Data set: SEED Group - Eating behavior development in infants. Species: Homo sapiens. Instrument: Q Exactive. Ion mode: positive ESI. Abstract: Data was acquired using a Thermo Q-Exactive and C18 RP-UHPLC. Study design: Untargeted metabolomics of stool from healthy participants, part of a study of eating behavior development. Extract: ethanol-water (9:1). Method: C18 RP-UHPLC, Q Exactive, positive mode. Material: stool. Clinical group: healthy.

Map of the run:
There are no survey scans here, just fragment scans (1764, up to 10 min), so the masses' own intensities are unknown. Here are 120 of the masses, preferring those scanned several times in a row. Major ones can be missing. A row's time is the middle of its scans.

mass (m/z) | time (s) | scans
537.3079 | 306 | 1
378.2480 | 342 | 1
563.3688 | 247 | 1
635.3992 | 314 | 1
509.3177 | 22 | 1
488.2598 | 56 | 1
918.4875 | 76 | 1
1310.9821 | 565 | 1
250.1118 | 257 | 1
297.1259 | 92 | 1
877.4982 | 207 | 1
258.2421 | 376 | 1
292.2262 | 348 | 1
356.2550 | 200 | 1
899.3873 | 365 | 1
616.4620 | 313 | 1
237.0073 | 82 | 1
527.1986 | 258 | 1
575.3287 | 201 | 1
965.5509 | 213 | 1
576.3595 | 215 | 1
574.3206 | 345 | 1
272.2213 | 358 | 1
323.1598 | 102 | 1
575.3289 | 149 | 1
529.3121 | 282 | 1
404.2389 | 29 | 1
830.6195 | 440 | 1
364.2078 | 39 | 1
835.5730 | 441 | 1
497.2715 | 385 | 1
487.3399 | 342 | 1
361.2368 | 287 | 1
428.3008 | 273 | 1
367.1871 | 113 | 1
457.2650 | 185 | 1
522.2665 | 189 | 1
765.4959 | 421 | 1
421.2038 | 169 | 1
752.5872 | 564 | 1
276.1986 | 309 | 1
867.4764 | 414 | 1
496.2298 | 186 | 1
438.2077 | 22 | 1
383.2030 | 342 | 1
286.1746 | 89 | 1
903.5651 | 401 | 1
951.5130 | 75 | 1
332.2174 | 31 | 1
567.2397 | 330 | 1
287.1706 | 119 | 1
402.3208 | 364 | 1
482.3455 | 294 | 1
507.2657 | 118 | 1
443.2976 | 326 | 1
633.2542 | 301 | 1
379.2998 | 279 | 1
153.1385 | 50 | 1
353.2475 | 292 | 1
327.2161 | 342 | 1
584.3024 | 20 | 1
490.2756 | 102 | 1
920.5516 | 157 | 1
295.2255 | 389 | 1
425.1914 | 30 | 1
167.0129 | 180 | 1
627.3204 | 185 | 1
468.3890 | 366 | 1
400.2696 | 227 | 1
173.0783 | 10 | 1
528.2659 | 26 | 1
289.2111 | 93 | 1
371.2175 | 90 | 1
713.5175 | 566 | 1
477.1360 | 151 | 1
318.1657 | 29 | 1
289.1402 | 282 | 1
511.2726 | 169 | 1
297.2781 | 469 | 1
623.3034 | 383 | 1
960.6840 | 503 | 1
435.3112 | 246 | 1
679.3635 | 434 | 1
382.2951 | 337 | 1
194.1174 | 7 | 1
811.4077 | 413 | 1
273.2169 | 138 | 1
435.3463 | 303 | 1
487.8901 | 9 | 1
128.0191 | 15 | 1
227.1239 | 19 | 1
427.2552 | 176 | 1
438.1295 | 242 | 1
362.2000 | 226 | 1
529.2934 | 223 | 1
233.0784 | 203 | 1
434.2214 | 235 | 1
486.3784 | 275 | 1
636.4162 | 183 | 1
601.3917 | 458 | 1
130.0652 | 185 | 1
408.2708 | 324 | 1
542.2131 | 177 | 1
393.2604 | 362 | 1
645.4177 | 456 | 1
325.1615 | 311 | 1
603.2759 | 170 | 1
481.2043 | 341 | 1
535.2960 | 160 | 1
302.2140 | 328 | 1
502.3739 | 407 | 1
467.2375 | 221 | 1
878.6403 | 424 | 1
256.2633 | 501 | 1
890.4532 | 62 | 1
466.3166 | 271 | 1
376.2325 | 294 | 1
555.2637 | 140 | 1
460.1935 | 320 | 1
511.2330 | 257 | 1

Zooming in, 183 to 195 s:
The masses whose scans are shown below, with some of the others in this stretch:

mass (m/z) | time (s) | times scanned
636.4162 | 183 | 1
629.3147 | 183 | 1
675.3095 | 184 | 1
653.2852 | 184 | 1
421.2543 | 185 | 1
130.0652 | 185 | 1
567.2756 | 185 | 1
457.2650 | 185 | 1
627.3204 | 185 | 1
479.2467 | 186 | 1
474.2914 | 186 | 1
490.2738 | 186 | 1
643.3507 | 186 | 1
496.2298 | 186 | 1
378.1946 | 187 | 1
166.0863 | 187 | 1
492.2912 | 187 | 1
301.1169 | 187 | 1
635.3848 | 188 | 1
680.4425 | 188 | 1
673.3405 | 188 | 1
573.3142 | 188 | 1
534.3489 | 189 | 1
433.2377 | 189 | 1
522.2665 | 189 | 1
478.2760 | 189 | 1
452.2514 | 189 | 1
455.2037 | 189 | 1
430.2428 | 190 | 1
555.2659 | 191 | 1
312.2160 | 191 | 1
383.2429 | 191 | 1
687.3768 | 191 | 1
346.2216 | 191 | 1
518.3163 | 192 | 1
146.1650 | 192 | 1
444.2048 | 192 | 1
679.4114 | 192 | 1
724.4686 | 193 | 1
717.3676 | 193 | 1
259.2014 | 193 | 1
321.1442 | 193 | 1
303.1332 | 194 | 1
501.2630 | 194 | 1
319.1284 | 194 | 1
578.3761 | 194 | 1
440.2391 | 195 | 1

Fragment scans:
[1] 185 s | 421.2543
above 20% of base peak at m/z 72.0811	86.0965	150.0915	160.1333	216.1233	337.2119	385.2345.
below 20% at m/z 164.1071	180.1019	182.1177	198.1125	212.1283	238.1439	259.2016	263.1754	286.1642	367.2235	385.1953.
Likely formula C19H36N2O8 ([M+H]+, ion C19H37N2O8+). Confidence 0.73.
Annotated peaks: m/z 385.2345 C19H33N2O6+ (2 H2O lost); m/z 367.2235 C19H31N2O5+ (3 H2O lost); m/z 337.2119 C18H29N2O4+; m/z 286.1642 C14H24NO5+ (C5H13NO3 lost); m/z 259.2016 C13H27N2O3+ (C6H10O5 lost); m/z 216.1233 C10H18NO4+; m/z 212.1283 C11H18NO3+; m/z 198.1125 C10H16NO3+; m/z 182.1177 C10H16NO2+; m/z 180.1019 C10H14NO2+; m/z 164.1071 C10H14NO+; m/z 160.1333 C8H18NO2+; m/z 150.0915 C9H12NO+; m/z 86.0965 C5H12N+; m/z 72.0811 C4H10N+

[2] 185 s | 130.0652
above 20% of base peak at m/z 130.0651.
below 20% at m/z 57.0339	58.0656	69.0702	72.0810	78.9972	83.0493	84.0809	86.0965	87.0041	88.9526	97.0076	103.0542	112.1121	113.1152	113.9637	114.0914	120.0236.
Best ion formula, uncertain: C9H8N+.

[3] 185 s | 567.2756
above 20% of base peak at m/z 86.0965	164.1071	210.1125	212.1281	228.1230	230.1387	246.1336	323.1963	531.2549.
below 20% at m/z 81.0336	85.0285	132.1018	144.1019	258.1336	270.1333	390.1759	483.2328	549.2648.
Mass differences fit H2O to 549.2648, 2 H2O to 531.2549. Tentative formulas, best first: C24H43N2O13+, score 0.52. If right, neutral C24H42N2O13, [M+H]+. If C24H43N2O13+: fragments: 549.2648 C24H41N2O12+, 531.2549 C24H39N2O11+, 483.2328 C23H35N2O9+, 390.1759 C17H28NO9+, 323.1963 C17H27N2O4+, 270.1333 C13H20NO5+, 258.1336 C12H20NO5+, 246.1336 C11H20NO5+, 230.1387 C11H20NO4+, 228.1230 C11H18NO4+, 212.1281 C11H18NO3+, 210.1125 C11H16NO3+, 164.1071 C10H14NO+, 144.1019 C7H14NO2+, 132.1018 C6H14NO2+, 86.0965 C5H12N+, 85.0285 C4H5O2+, 81.0336 C5H5O+. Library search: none.

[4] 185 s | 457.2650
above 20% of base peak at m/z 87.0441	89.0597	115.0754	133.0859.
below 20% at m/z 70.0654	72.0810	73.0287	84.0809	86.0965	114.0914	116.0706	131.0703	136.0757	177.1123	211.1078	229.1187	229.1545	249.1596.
Low-mass fragments fit 136.0757 C8H10NO+, 116.0706 C5H10NO2+, 115.0754 C6H11O2+, 114.0914 C6H12NO+, 89.0597 C4H9O2+, 87.0441 C4H7O2+, 86.0965 C5H12N+, 73.0287 C3H5O2+, 72.0810 C4H10N+, 70.0654 C4H8N+. Possible markers: 89.0597 (polyethylene glycol unit), 86.0965 (leucine or isoleucine immonium). Tentative formulas, best first: C21H37N4O7+, score 0.22. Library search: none.

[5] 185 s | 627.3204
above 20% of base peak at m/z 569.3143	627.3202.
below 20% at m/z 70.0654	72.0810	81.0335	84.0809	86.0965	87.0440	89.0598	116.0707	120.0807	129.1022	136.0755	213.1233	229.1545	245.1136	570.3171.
Low-mass fragments fit 116.0707 C5H10NO2+, 86.0965 C5H12N+, 84.0809 C5H10N+, 72.0810 C4H10N+, 70.0654 C4H8N+. Possible markers: 86.0965 (leucine or isoleucine immonium), 70.0654 (proline immonium). No formula scored well. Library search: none.

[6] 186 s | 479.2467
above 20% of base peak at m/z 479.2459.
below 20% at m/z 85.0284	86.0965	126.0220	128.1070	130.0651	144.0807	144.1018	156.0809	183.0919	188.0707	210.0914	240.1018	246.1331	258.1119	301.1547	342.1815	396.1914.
Low-mass fragments fit 156.0809 C11H10N+, 144.0807 C10H10N+, 130.0651 C9H8N+, 86.0965 C5H12N+, 85.0284 C4H5O2+. Possible markers: 130.0651 (indole methylene), 86.0965 (leucine or isoleucine immonium). No formula scored well. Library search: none.

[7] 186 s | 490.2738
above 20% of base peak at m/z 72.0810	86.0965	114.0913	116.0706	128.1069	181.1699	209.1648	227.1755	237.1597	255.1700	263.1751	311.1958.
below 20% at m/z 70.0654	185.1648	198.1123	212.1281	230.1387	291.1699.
Likely formula C22H39N3O9 ([M+H]+, ion C22H40N3O9+). Confidence 0.89. Likely class: Carboxylic acids and derivatives.
Annotated peaks: m/z 311.1958 C16H27N2O4+ (C6H13NO5 lost); m/z 263.1751 C15H23N2O2+; m/z 255.1700 C13H23N2O3+; m/z 237.1597 C13H21N2O2+; m/z 230.1387 C11H20NO4+; m/z 227.1755 C12H23N2O2+; m/z 212.1281 C11H18NO3+; m/z 209.1648 C12H21N2O+; m/z 198.1123 C10H16NO3+; m/z 185.1648 C10H21N2O+; m/z 181.1699 C11H21N2+; m/z 128.1069 C7H14NO+; m/z 116.0706 C5H10NO2+; m/z 114.0913 C6H12NO+; m/z 86.0965 C5H12N+; m/z 72.0810 C4H10N+; m/z 70.0654 C4H8N+

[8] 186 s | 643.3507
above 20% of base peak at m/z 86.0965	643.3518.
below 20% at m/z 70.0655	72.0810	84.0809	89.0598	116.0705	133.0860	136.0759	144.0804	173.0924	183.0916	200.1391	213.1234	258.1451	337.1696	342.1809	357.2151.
Low-mass fragments fit 144.0804 C10H10N+, 136.0759 C8H10NO+, 133.0860 C6H13O3+, 116.0705 C5H10NO2+, 89.0598 C4H9O2+, 86.0965 C5H12N+, 84.0809 C5H10N+, 72.0810 C4H10N+, 70.0655 C4H8N+. Possible markers: 133.0860 (polyethylene glycol unit), 89.0598 (polyethylene glycol unit), 86.0965 (leucine or isoleucine immonium). No formula scored well. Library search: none.

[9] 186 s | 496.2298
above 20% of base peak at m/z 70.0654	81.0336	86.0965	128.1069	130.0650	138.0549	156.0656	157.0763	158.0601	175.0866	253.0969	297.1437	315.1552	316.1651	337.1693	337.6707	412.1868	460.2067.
Low-mass fragments fit 157.0763 C10H9N2+, 156.0656 C7H10NO3+, 130.0650 C9H8N+, 86.0965 C5H12N+, 81.0336 C5H5O+, 70.0654 C4H8N+. Possible markers: 130.0650 (indole methylene), 86.0965 (leucine or isoleucine immonium), 70.0654 (proline immonium). No formula scored well. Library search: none.

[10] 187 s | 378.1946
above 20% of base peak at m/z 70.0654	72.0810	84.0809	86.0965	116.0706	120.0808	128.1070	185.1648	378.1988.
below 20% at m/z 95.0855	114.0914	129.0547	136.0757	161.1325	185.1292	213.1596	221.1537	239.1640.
Likely formula C17H31NO6S ([M+H]+, ion C17H32NO6S+). A better scan would help confirm this. Confidence 0.83.
Annotated peaks: m/z 378.1988 precursor; m/z 239.1640 C14H23O3+ (C3H9NO3S lost); m/z 221.1537 C14H21O2+; m/z 161.1325 C12H17+; m/z 136.0757 C8H10NO+; m/z 129.0547 C6H9O3+; m/z 128.1070 C7H14NO+; m/z 120.0808 C8H10N+; m/z 116.0706 C5H10NO2+; m/z 114.0914 C6H12NO+; m/z 95.0855 C7H11+; m/z 86.0965 C5H12N+; m/z 84.0809 C5H10N+; m/z 72.0810 C4H10N+; m/z 70.0654 C4H8N+

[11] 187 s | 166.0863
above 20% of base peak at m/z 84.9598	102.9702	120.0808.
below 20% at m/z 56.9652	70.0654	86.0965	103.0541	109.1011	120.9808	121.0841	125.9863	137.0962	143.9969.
Ion formula C9H12NO2+; adduct and structure open. Much of the strong signal is not assigned to this ion.

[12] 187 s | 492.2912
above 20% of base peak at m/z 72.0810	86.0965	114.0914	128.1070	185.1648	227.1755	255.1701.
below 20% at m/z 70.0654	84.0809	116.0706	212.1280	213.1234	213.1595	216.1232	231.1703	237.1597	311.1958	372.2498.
Likely formula C22H41N3O9 ([M+H]+, ion C22H42N3O9+). Confidence 0.78.
Annotated peaks: m/z 372.2498 C18H34N3O5+ (C4H8O4 lost); m/z 311.1958 C16H27N2O4+ (C6H15NO5 lost); m/z 255.1701 C13H23N2O3+; m/z 237.1597 C13H21N2O2+; m/z 231.1703 C11H23N2O3+; m/z 227.1755 C12H23N2O2+; m/z 216.1232 C10H18NO4+; m/z 213.1595 C11H21N2O2+; m/z 213.1234 C10H17N2O3+; m/z 212.1280 C11H18NO3+; m/z 185.1648 C10H21N2O+; m/z 128.1070 C7H14NO+; m/z 116.0706 C5H10NO2+; m/z 114.0914 C6H12NO+; m/z 86.0965 C5H12N+; m/z 84.0809 C5H10N+; m/z 72.0810 C4H10N+; m/z 70.0654 C4H8N+

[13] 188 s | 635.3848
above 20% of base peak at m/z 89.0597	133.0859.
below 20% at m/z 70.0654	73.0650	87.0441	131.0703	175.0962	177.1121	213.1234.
Likely HO-PEG14-OH, OCCOCCOCCOCCOCCOCCOCCOCCOCCOCCOCCOCCOCCOCCO (C28H58O15, [M+H]+). Confidence 0.83.
Annotated peaks: m/z 177.1121 C8H17O4+ from *CCOCCOCCOCCO; m/z 133.0859 C6H13O3+ from *CCOCCOCCO; m/z 131.0703 C6H11O3+; m/z 89.0597 C4H9O2+ from *CCOCCO; m/z 87.0441 C4H7O2+
Chance of each structure for C28H58O15 [M+H]+: 0.83 HO-PEG14-OH, OCCOCCOCCOCCOCCOCCOCCOCCOCCOCCOCCOCCOCCOCCO; 0.17 other

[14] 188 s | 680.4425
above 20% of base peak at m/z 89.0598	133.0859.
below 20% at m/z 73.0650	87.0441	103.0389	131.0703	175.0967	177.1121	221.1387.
Likely formula C30H62O15 ([M+NH4]+, ion C30H66NO15+). Confidence 0.87. Likely class: Organooxygen compounds.
Annotated peaks: m/z 177.1121 C8H17O4+; m/z 133.0859 C6H13O3+; m/z 131.0703 C6H11O3+; m/z 89.0598 C4H9O2+; m/z 87.0441 C4H7O2+
Chance of each structure for C30H62O15 [M+NH4]+: 0.43 CCOCCOCCOCCOCCOCCOCCOCCOCCOCCOCCOCCOCCOCCOCCO; 0.17 OCCOCCOCCOCCOCCOCCOCCCCOCCOCCOCCOCCOCCOCCOCCO; 0.40 other

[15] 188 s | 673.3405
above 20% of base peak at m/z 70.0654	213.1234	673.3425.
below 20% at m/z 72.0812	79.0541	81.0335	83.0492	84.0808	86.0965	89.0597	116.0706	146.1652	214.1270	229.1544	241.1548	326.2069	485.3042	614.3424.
Comes out with scan 13, and the two masses fit one molecule, C28H58O15, as [M+H]+ there and [M+K]+ here. From this scan alone: Low-mass fragments fit 116.0706 C5H10NO2+, 86.0965 C5H12N+, 72.0812 C4H10N+, 70.0654 C4H8N+. Possible markers: 86.0965 (leucine or isoleucine immonium), 70.0654 (proline immonium). No formula scored well. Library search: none.

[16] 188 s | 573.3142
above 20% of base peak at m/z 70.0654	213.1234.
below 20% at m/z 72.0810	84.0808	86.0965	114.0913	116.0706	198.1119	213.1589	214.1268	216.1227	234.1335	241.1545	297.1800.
Best ion formula, uncertain: C26H45N4O10+. A better scan would help confirm this. Confidence 0.85.
Annotated peaks: m/z 213.1589 C11H21N2O2+; m/z 213.1234 C10H17N2O3+; m/z 116.0706 C5H10NO2+; m/z 114.0913 C6H12NO+; m/z 86.0965 C5H12N+; m/z 72.0810 C4H10N+; m/z 70.0654 C4H8N+

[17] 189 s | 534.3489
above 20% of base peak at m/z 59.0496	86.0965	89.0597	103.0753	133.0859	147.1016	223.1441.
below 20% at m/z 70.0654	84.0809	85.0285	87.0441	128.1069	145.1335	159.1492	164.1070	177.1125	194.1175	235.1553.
Best ion formula, uncertain: C23H52NO12+. Confidence 0.89. Likely class: Organooxygen compounds.
Annotated peaks: m/z 194.1175 C11H16NO2+; m/z 177.1125 C8H17O4+; m/z 164.1070 C10H14NO+; m/z 147.1016 C7H15O3+; m/z 133.0859 C6H13O3+; m/z 103.0753 C5H11O2+; m/z 89.0597 C4H9O2+; m/z 87.0441 C4H7O2+; m/z 85.0285 C4H5O2+; m/z 59.0496 C3H7O+

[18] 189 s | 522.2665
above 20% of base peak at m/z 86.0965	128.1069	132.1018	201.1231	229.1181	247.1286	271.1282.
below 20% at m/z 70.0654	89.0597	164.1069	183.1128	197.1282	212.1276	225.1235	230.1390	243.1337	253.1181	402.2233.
Low-mass fragments fit 89.0597 C4H9O2+, 86.0965 C5H12N+, 70.0654 C4H8N+. Possible markers: 86.0965 (leucine or isoleucine immonium). No formula scored well. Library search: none.

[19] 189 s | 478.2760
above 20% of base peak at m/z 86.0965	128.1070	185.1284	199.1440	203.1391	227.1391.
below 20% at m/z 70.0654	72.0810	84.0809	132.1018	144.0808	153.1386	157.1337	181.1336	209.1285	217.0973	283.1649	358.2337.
Likely formula C21H39N3O9 ([M+H]+, ion C21H40N3O9+). A better scan would help confirm this. Confidence 0.79.
Annotated peaks: m/z 358.2337 C17H32N3O5+ (C4H8O4 lost); m/z 283.1649 C14H23N2O4+ (C7H17NO5 lost); m/z 227.1391 C11H19N2O3+; m/z 217.0973 C12H13N2O2+; m/z 209.1285 C11H17N2O2+; m/z 203.1391 C9H19N2O3+; m/z 199.1440 C10H19N2O2+; m/z 185.1284 C9H17N2O2+; m/z 181.1336 C10H17N2O+; m/z 157.1337 C8H17N2O+; m/z 153.1386 C9H17N2+; m/z 144.0808 C10H10N+; m/z 132.1018 C6H14NO2+; m/z 128.1070 C7H14NO+; m/z 86.0965 C5H12N+; m/z 84.0809 C5H10N+; m/z 72.0810 C4H10N+; m/z 70.0654 C4H8N+

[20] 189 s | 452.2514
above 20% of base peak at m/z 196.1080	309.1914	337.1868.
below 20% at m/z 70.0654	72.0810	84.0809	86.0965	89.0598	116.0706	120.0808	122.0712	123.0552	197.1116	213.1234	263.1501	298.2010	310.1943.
Low-mass fragments fit 122.0712 C6H8N3+, 116.0706 C5H10NO2+, 86.0965 C5H12N+, 84.0809 C5H10N+, 70.0654 C4H8N+. No formula scored well. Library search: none.

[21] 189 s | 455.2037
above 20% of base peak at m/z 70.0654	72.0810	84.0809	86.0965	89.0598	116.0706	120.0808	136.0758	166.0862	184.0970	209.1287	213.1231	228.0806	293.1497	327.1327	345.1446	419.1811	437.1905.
Low-mass fragments fit 136.0758 C8H10NO+, 120.0808 C8H10N+, 116.0706 C5H10NO2+, 89.0598 C4H9O2+, 86.0965 C5H12N+, 84.0809 C5H10N+, 72.0810 C4H10N+, 70.0654 C4H8N+. Possible markers: 136.0758 (tyrosine immonium), 120.0808 (phenylalanine immonium), 89.0598 (polyethylene glycol unit). Tentative formulas, best first: C21H31N2O9+, score 0.18. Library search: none.

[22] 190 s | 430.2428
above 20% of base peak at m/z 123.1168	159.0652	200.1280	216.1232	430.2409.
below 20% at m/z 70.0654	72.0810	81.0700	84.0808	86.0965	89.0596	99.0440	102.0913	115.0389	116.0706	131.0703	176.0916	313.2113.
Best ion formula, uncertain: C21H36NO8+. Confidence 0.58.
Annotated peaks: m/z 430.2409 precursor; m/z 216.1232 C10H18NO4+; m/z 200.1280 C10H18NO3+; m/z 176.0916 C7H14NO4+; m/z 159.0652 C7H11O4+; m/z 131.0703 C6H11O3+; m/z 123.1168 C9H15+; m/z 116.0706 C5H10NO2+; m/z 115.0389 C5H7O3+; m/z 102.0913 C5H12NO+; m/z 99.0440 C5H7O2+; m/z 89.0596 C4H9O2+; m/z 86.0965 C5H12N+; m/z 84.0808 C5H10N+; m/z 81.0700 C6H9+; m/z 72.0810 C4H10N+; m/z 70.0654 C4H8N+
Chance of each structure for C21H35NO8 [M+H]+: 0.14 CC1(C)CC(OC(=O)CCCC(=O)O)CC(C)(C)N1CCOC(=O)CCCC(=O)O (in silico); 0.86 other

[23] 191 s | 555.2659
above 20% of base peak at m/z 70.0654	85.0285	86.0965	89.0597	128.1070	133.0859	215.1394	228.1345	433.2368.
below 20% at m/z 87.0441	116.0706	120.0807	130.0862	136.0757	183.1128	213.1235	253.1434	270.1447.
Low-mass fragments fit 136.0757 C8H10NO+, 133.0859 C6H13O3+, 128.1070 C7H14NO+, 120.0807 C8H10N+, 116.0706 C5H10NO2+, 89.0597 C4H9O2+, 87.0441 C4H7O2+, 86.0965 C5H12N+, 85.0285 C4H5O2+, 70.0654 C4H8N+. Possible markers: 133.0859 (polyethylene glycol unit), 120.0807 (phenylalanine immonium), 89.0597 (polyethylene glycol unit). Tentative formulas, best first: C25H39N4O10+, score 0.11. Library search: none.

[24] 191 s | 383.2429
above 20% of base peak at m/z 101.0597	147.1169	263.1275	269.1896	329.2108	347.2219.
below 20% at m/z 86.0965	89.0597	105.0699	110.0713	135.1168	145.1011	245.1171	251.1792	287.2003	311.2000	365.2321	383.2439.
Likely formula C21H34O6 ([M+H]+, ion C21H35O6+). A better scan would help confirm this. Confidence 0.89.
Annotated peaks: m/z 383.2439 precursor; m/z 365.2321 C21H33O5+ (H2O lost); m/z 347.2219 C21H31O4+ (2 H2O lost); m/z 329.2108 C21H29O3+ (3 H2O lost); m/z 311.2000 C21H27O2+; m/z 287.2003 C19H27O2+; m/z 269.1896 C19H25O+; m/z 251.1792 C19H23+; m/z 147.1169 C11H15+; m/z 145.1011 C11H13+; m/z 135.1168 C10H15+; m/z 105.0699 C8H9+; m/z 101.0597 C5H9O2+

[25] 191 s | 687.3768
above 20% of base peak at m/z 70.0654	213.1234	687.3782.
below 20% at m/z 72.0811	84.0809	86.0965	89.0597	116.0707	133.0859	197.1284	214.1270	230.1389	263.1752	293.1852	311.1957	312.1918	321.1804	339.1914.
Low-mass fragments fit 116.0707 C5H10NO2+, 89.0597 C4H9O2+, 86.0965 C5H12N+, 70.0654 C4H8N+. Possible markers: 70.0654 (proline immonium). No formula scored well. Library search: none.

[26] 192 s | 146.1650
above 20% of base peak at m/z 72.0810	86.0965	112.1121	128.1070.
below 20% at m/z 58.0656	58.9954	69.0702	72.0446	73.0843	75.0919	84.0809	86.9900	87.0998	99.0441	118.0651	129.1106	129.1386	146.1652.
Likely spermidine, NCCCCNCCCN or a close isomer (C7H19N3, [M+H]+). Confidence 0.86. Likely class: Organonitrogen compounds.
Annotated peaks: m/z 146.1652 precursor; m/z 129.1386 C7H17N2+ (NH3 lost); m/z 86.0965 C5H12N+ (C2H8N2 lost); m/z 75.0919 C3H11N2+ (C4H9N lost); m/z 72.0810 C4H10N+ (C3H10N2 lost); m/z 58.0656 C3H8N+ (C4H12N2 lost)
Chance of each structure for C7H19N3 [M+H]+: 0.47 spermidine, NCCCCNCCCN; 0.53 other

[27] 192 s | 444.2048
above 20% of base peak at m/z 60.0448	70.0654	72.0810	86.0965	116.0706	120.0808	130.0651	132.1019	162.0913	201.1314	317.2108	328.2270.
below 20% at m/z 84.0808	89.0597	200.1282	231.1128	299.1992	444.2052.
Low-mass fragments fit 132.1019 C6H14NO2+, 130.0651 C9H8N+, 120.0808 C8H10N+, 116.0706 C5H10NO2+, 89.0597 C4H9O2+, 86.0965 C5H12N+, 84.0808 C5H10N+, 72.0810 C4H10N+, 70.0654 C4H8N+, 60.0448 C2H6NO+. Possible markers: 130.0651 (indole methylene), 120.0808 (phenylalanine immonium), 89.0597 (polyethylene glycol unit). No formula scored well. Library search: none.

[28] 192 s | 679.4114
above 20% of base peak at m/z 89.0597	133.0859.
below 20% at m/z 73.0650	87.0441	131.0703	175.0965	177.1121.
Likely HO-PEG15-OH, OCCOCCOCCOCCOCCOCCOCCOCCOCCOCCOCCOCCOCCOCCOCCO (C30H62O16, [M+H]+). Confidence 0.86.
Annotated peaks: m/z 177.1121 C8H17O4+ from *CCOCCOCCOCCO; m/z 133.0859 C6H13O3+ from *CCOCCOCCO; m/z 89.0597 C4H9O2+ from *CCOCCO; m/z 87.0441 C4H7O2+
Chance of each structure for C30H62O16 [M+H]+: 0.86 HO-PEG15-OH, OCCOCCOCCOCCOCCOCCOCCOCCOCCOCCOCCOCCOCCOCCOCCO; 0.14 other

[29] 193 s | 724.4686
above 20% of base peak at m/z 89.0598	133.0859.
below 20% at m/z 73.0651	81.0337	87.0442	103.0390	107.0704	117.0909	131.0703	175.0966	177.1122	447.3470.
Best ion formula, uncertain: C32H70NO16+. Confidence 0.59.
Annotated peaks: m/z 177.1122 C8H17O4+; m/z 133.0859 C6H13O3+; m/z 131.0703 C6H11O3+; m/z 103.0390 C4H7O3+; m/z 89.0598 C4H9O2+; m/z 87.0442 C4H7O2+
Chance of each structure for C32H66O16 [M+NH4]+: 0.11 OCCOCCOCCOCCOCCOCCOCCOCCCCOCCOCCOCCOCCOCCOCCOCCO (in silico); 0.04 CCOCCOCCOCCOCCOCCOCCOCCOCCOCCOCCOCCOCCOCCOCCOCCO; 0.85 other

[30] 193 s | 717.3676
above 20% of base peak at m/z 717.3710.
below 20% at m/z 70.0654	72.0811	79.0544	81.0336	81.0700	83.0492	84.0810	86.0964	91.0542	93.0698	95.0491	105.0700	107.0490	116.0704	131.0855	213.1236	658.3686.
Comes out with scan 28, and the two masses fit one molecule, C30H62O16, as [M+H]+ there and [M+K]+ here. From this scan alone: Low-mass fragments fit 131.0855 C10H11+, 116.0704 C5H10NO2+, 105.0700 C8H9+, 93.0698 C7H9+, 91.0542 C7H7+, 86.0964 C5H12N+, 84.0810 C5H10N+, 83.0492 C5H7O+, 81.0700 C6H9+, 81.0336 C5H5O+, 79.0544 C6H7+, 72.0811 C4H10N+, 70.0654 C4H8N+. Possible markers: 91.0542 (benzyl or tropylium), 86.0964 (leucine or isoleucine immonium), 84.0810 (lysine or pipecolate immonium). No formula scored well. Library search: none.

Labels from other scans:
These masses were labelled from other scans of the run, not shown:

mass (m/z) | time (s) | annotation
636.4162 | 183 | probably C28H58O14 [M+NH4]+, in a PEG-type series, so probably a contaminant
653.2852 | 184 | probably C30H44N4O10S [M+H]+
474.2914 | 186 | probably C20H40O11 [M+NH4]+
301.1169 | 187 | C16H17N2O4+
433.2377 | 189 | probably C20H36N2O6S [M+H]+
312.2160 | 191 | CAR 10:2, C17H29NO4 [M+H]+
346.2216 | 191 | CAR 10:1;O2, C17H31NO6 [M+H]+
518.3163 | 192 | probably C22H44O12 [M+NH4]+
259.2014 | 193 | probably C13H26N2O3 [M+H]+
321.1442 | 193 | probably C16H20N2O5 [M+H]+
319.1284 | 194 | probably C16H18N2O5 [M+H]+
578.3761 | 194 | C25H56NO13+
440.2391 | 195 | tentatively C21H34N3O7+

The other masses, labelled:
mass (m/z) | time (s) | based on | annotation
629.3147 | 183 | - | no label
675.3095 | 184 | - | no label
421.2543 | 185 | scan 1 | probably C19H36N2O8 [M+H]+
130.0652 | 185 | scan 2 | tentatively C9H8N+
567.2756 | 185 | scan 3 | no label
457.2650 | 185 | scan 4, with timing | probably [M+H]+ of the molecule that gives 474.2914 (C20H40O11)
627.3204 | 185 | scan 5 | no label
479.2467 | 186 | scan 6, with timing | probably [M+Na]+ of the molecule that gives 474.2914 (C20H40O11)
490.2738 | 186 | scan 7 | probably C22H39N3O9 [M+H]+
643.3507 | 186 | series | likely an ethoxylated polymer, one of a series with steps of C2H4O
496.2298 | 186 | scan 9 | no label
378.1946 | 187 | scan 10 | probably C17H31NO6S [M+H]+
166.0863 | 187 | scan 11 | probably C9H12NO2+ (the spectrum may be mixed)
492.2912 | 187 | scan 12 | probably C22H41N3O9 [M+H]+
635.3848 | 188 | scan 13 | likely HO-PEG14-OH, C28H58O15 [M+H]+, usually a lab contaminant
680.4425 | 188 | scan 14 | probably C30H62O15 [M+NH4]+, in a PEG-type series, so probably a contaminant
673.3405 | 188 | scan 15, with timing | probably [M+K]+ of the molecule that gives 635.3848 (likely HO-PEG14-OH), usually a lab contaminant
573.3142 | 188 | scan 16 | tentatively C26H45N4O10+
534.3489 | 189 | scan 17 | tentatively C23H52NO12+
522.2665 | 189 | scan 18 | no label
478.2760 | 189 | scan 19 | probably C21H39N3O9 [M+H]+
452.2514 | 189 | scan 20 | no label
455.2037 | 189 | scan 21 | no label
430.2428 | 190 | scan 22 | tentatively C21H36NO8+
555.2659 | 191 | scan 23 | no label
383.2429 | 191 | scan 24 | probably C21H34O6 [M+H]+
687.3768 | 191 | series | likely an ethoxylated polymer, one of a series with steps of C2H4O
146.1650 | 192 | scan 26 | likely spermidine or an isomer, C7H19N3 [M+H]+
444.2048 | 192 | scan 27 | no label
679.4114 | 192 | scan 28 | likely HO-PEG15-OH, C30H62O16 [M+H]+, usually a lab contaminant
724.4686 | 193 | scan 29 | tentatively C32H70NO16+, in a PEG-type series, so probably a contaminant
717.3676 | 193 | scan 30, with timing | probably [M+K]+ of the molecule that gives 679.4114 (likely HO-PEG15-OH), usually a lab contaminant
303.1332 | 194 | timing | probably [M+H-H2O]+ of the molecule that gives 321.1442 (C16H20N2O5)
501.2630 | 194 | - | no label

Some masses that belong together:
- At 186 s, 3 masses probably come from one molecule, C20H40O11: 474.2914 [M+NH4]+, 457.2650 [M+H]+ and 479.2467 [M+Na]+.
- At 188 s, 2 masses probably come from one molecule, likely HO-PEG14-OH (C28H58O15), usually a lab contaminant: 635.3848 [M+H]+ and 673.3405 [M+K]+.
- At 192 s, 2 masses probably come from one molecule, likely HO-PEG15-OH (C30H62O16), usually a lab contaminant: 679.4114 [M+H]+ and 717.3676 [M+K]+.
- At 193 s, 2 masses probably come from one molecule, C16H20N2O5: 321.1442 [M+H]+ and 303.1332 [M+H-H2O]+.